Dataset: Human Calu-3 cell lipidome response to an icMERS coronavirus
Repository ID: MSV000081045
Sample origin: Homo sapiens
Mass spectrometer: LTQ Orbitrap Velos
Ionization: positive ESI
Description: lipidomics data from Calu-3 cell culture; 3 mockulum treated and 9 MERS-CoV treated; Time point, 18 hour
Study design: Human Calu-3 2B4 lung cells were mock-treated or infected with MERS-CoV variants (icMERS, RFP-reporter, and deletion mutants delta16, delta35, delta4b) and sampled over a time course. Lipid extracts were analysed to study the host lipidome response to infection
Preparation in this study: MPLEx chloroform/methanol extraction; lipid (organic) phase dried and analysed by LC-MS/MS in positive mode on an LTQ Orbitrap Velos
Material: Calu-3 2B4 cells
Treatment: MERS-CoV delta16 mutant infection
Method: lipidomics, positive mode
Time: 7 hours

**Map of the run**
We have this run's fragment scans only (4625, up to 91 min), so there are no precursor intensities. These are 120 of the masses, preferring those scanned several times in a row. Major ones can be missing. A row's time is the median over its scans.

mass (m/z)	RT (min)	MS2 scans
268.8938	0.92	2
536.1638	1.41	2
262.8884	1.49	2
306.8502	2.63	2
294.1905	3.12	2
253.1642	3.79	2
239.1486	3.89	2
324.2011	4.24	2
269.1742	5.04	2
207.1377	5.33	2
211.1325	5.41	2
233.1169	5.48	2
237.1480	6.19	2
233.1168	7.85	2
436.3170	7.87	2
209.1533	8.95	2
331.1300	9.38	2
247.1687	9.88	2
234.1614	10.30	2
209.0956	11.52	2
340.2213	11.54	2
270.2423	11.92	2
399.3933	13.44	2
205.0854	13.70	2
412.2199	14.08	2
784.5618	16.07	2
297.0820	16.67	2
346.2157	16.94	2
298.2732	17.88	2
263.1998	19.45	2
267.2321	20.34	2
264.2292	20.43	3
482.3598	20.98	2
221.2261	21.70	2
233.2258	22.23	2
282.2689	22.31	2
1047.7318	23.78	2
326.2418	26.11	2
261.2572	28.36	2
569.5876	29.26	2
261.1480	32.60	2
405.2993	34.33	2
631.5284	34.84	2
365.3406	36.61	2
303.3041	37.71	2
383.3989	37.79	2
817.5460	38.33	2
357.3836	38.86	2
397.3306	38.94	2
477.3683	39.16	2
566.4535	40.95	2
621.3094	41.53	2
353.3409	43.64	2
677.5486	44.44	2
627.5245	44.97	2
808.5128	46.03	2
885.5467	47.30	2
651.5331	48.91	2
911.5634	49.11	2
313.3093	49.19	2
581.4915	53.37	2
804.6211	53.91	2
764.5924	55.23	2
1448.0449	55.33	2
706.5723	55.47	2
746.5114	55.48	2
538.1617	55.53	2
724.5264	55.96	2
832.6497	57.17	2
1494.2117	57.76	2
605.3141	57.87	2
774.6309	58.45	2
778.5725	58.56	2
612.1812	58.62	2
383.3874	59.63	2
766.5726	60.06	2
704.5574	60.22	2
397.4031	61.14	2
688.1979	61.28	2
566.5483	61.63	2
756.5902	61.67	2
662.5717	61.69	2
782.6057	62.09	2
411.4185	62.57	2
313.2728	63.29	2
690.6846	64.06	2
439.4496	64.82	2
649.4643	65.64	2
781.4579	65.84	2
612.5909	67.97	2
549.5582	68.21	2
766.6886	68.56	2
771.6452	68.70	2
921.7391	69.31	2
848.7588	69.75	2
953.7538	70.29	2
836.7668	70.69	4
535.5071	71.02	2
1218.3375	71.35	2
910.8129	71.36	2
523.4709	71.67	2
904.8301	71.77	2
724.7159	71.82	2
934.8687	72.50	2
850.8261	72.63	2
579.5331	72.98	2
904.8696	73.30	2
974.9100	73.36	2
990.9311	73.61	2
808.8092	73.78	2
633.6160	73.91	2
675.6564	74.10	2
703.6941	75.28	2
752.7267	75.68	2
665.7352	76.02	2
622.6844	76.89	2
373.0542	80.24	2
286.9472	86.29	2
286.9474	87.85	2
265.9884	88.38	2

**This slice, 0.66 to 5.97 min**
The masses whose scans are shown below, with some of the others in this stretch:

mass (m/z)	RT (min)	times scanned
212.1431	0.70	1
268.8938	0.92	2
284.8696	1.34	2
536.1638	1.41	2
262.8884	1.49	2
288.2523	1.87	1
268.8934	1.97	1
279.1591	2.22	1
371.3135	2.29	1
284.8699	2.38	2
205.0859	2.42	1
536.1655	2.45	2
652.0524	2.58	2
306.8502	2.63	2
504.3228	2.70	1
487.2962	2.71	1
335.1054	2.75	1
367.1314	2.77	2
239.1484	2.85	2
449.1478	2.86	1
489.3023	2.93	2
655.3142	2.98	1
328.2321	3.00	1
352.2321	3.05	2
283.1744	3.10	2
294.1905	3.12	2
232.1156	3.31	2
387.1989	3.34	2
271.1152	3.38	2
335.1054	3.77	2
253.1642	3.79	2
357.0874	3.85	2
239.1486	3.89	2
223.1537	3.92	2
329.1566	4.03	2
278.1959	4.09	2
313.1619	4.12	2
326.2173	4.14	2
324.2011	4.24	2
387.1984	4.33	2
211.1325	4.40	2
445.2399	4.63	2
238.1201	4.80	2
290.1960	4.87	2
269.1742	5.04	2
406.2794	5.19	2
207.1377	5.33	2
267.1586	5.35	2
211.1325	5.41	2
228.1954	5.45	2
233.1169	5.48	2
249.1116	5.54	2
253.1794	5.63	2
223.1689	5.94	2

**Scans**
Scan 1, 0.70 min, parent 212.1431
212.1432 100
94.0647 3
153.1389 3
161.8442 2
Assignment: Likely formula C15H17N ([M+H]+, ion C15H18N+).

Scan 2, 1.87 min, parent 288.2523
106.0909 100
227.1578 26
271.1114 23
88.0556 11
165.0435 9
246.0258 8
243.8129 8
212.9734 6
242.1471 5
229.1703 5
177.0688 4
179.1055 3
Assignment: Ion formula probably C16H34NO3+. Much of the strong signal is not assigned to this ion.

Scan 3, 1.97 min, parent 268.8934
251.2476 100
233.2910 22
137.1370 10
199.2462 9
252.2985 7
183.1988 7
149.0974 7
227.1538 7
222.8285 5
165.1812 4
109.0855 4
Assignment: Reads as inorganic or metal-containing ion. A better scan would help confirm this. Confidence 0.61.

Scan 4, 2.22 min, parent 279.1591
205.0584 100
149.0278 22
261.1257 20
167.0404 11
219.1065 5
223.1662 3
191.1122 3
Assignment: Ion formula probably C16H23O4+. A better scan would help confirm this. Much of the strong signal is not assigned to this ion.

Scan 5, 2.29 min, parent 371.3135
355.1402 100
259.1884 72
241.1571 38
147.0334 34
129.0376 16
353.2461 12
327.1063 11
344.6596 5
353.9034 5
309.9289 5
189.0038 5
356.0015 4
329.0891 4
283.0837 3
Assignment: Ion formula probably C22H43O4+. A better scan would help confirm this. Much of the strong signal is not assigned to this ion.

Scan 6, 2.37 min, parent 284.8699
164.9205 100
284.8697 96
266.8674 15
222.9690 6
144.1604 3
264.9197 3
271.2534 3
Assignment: Reads as inorganic or metal-containing ion. Confidence 0.80.

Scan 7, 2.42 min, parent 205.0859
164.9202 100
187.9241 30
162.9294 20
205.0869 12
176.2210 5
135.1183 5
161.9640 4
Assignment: Reads as inorganic or metal-containing ion. Confidence 0.80.

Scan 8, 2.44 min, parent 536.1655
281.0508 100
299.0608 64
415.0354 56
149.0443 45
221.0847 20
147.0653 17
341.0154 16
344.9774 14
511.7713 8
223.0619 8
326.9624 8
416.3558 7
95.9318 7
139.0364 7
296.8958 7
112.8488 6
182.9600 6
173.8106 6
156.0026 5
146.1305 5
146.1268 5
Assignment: By mass alone: 149.0443 C5H9O5+, 147.0653 C6H11O4+. Formula: undetermined. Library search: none.

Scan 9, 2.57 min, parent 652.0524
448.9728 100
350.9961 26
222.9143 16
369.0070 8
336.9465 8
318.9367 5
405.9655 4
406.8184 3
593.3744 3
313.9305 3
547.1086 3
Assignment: Reads as inorganic or metal-containing ion. Confidence 0.80.

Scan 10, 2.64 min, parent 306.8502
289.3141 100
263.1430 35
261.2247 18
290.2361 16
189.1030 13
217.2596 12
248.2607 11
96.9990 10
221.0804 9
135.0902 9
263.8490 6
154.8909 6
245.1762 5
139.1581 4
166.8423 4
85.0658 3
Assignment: Reads as inorganic or metal-containing ion. A better scan would help confirm this. Confidence 0.76.

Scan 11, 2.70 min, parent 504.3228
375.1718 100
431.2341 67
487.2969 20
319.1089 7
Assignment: Ion formula probably C29H47NO4P+. Confidence 0.59.
Assigned peaks:
487.2969 = C29H44O4P+
431.2341 = C25H36O4P+
375.1718 = C21H28O4P+
319.1089 = C17H20O4P+
Ranked candidates for C29H43O4P [M+NH4]+:
CC(C)(C)c1cc2c(c(C(C)(C)C)c1)OP(=O)(O)Oc1c(cc(C(C)(C)C)cc1C(C)(C)C)C2: 0.47
not listed: 0.53

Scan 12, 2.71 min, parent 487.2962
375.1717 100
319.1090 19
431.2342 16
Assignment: [M+H]+ of C29H43O4P; best candidate, uncertain: CC(C)(C)c1cc2c(c(C(C)(C)C)c1)OP(=O)(O)Oc1c(cc(C(C)(C)C)cc1C(C)(C)C)C2. Confidence 0.54. Class: Organic phosphoric acids and derivatives.
Assigned peaks:
431.2342 = C25H36O4P+
375.1717 = C21H28O4P+
319.1090 = C17H20O4P+
Ranked candidates for C29H43O4P [M+H]+:
CC(C)(C)c1cc2c(c(C(C)(C)C)c1)OP(=O)(O)Oc1c(cc(C(C)(C)C)cc1C(C)(C)C)C2: 0.54
CC(C)(C)c1ccc2c(C(C)(C)C)c1Cc1c(C(C)(C)C)ccc(c1C(C)(C)C)OP(=O)(O)O2: 0.04
COP1(=O)Oc2c(cc(C(C)(C)C)cc2C(C)(C)C)-c2cc(C(C)(C)C)cc(C(C)(C)C)c2O1: 0.04
CC(C)(C)c1cc2c(c(C(C)(C)C)c1)Cc1c(cc(C(C)(C)C)cc1C(C)(C)C)OP(=O)(O)O2: 0.04
not listed: 0.34

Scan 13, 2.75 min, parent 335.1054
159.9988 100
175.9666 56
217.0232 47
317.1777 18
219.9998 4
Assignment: The ion is C16H19N2O4S+. A better scan would help confirm this.

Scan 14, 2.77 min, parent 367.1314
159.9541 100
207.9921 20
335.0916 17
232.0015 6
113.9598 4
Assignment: The ion is C17H23N2O5S+. A better scan would help confirm this. Much of the strong signal is not assigned to this ion.

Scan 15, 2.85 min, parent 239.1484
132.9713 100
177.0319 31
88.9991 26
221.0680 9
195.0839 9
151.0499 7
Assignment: The ion is C10H23O6+. A better scan would help confirm this. Much of the strong signal is not assigned to this ion.

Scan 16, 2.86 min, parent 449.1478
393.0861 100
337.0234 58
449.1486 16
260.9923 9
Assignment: Ion formula probably C19H31O8P2+. A better scan would help confirm this. Confidence 0.71.
Assigned peaks:
449.1486 = precursor
393.0861 = C15H23O8P2+
337.0234 = C11H15O8P2+
260.9923 = C5H11O8P2+
Ranked candidates for C19H30O8P2 [M+H]+:
CC(C)(C)c1ccc(OP2(=O)OCC3(COP(=O)(O)OC3)CO2)c(C(C)(C)C)c1: 0.32
not listed: 0.68

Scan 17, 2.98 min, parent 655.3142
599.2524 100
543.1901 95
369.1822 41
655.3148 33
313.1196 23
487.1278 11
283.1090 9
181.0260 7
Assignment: Losses from the precursor: C4H8 to 599.2524. Ranked ion formulas (unconfirmed): C40H44N2NaO5+ 0.22. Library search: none.

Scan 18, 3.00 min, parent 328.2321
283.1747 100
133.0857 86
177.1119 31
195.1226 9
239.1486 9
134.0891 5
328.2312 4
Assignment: Likely formula C14H30O7 ([M+NH4]+, ion C14H34NO7+). Confidence 0.81.
Assigned peaks:
328.2312 = precursor
283.1747 = C12H27O7+
239.1486 = C10H23O6+
195.1226 = C8H19O5+
177.1119 = C8H17O4+
133.0857 = C6H13O3+
Ranked candidates for C14H30O7 [M+NH4]+:
CCOCCOCCOCCOCCOCCOCCO: 0.47
not listed: 0.53

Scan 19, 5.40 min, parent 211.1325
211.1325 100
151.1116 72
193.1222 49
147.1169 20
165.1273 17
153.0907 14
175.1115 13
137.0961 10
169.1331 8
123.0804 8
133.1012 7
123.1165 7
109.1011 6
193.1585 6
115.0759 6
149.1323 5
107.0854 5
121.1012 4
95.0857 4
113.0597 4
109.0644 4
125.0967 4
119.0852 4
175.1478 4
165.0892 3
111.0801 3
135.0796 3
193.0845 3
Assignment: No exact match. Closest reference: Methyl jasmonate, CCC=CCC1C(=O)CCC1CC(=O)OC ([M+H]+ 225.1485), shifted by -14.0157 (-CH2). Likely C12H18O3, observed as [M+H]+. The scaffold is a hypothesis.
Assigned peaks:
211.1325 = precursor
193.1222 = C12H17O2+
175.1115 = C12H15O+
165.1273 = C11H17O+
151.1116 = C10H15O+
149.1323 = C11H17+
147.1169 = C11H15+
137.0961 = C9H13O+
135.0796 = C9H11O+
133.1012 = C10H13+
123.1165 = C9H15+
123.0804 = C8H11O+
121.1012 = C9H13+
119.0852 = C9H11+
111.0801 = C7H11O+
109.1011 = C8H13+
109.0644 = C7H9O+
107.0854 = C8H11+
95.0857 = C7H11+

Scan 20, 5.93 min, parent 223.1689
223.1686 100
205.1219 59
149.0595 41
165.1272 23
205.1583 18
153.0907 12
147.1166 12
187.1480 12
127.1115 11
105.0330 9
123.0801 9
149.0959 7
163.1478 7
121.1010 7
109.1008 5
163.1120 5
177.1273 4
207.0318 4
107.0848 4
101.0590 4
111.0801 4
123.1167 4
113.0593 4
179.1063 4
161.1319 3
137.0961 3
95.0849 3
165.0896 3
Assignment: Likely formula C14H22O2 ([M+H]+, ion C14H23O2+). Confidence 0.97.
Assigned peaks:
223.1686 = precursor
205.1583 = C14H21O+
187.1480 = C14H19+
179.1063 = C11H15O2+
177.1273 = C12H17O+
165.1272 = C11H17O+
163.1478 = C12H19+
163.1120 = C11H15O+
161.1319 = C12H17+
153.0907 = C9H13O2+
149.0959 = C10H13O+
147.1166 = C11H15+
137.0961 = C9H13O+
127.1115 = C8H15O+
123.1167 = C9H15+
123.0801 = C8H11O+
121.1010 = C9H13+
113.0593 = C6H9O2+
111.0801 = C7H11O+
109.1008 = C8H13+
107.0848 = C8H11+
105.0330 = C7H5O+
101.0590 = C5H9O2+
95.0849 = C7H11+

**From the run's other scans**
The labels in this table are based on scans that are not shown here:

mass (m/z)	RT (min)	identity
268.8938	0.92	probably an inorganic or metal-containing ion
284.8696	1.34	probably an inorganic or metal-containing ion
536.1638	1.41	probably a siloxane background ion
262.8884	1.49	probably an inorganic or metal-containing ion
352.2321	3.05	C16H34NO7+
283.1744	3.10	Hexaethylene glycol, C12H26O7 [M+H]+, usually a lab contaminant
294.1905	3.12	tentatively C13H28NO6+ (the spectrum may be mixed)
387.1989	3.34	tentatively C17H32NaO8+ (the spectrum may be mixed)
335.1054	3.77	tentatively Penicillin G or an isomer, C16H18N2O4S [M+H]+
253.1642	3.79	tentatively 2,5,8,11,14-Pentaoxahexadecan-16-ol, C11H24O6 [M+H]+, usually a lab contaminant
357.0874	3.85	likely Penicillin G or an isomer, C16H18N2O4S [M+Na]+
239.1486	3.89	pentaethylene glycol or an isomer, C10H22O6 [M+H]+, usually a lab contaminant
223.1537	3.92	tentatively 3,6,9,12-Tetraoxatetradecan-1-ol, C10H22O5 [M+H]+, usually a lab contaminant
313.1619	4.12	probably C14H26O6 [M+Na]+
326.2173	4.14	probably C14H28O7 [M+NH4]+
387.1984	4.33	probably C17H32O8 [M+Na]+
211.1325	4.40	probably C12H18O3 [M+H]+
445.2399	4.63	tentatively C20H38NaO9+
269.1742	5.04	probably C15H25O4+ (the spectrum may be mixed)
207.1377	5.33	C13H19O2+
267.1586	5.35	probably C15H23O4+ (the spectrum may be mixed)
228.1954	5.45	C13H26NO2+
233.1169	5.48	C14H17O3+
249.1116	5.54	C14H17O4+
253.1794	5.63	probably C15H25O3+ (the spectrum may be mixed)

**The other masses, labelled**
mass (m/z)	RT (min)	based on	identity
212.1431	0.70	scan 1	probably C15H17N [M+H]+
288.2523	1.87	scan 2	tentatively C16H34NO3+ (the spectrum may be mixed)
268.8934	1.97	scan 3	probably an inorganic or metal-containing ion
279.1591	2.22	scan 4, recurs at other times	tentatively C16H23O4+ (the spectrum may be mixed) (perhaps background, or a peak's tail)
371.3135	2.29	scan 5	tentatively C22H43O4+ (the spectrum may be mixed)
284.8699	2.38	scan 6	probably an inorganic or metal-containing ion
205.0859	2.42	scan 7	probably an inorganic or metal-containing ion
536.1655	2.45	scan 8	unlabelled
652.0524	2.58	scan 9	probably an inorganic or metal-containing ion
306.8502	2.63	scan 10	probably an inorganic or metal-containing ion
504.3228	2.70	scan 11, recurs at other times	tentatively C29H47NO4P+ (perhaps background, or a peak's tail)
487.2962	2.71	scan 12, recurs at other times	tentatively CC(C)(C)c1cc2c(c(C(C)(C)C)c1)OP(=O)(O)Oc1c(cc(C(C)(C)C)cc1C(C)(C)C)C2, C29H43O4P [M+H]+, usually a lab contaminant (perhaps background, or a peak's tail)
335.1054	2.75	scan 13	probably C16H19N2O4S+
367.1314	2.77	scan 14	probably C17H23N2O5S+ (the spectrum may be mixed)
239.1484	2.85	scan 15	probably C10H23O6+ (the spectrum may be mixed)
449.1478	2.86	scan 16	tentatively C19H31O8P2+
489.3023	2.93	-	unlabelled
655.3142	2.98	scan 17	unlabelled
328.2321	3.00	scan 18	probably C14H30O7 [M+NH4]+
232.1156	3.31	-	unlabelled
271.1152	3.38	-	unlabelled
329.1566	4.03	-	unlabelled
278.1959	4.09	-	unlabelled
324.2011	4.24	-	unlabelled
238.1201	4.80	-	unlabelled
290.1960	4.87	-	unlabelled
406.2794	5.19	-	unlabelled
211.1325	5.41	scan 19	probably C12H18O3 [M+H]+
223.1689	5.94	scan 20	probably C14H22O2 [M+H]+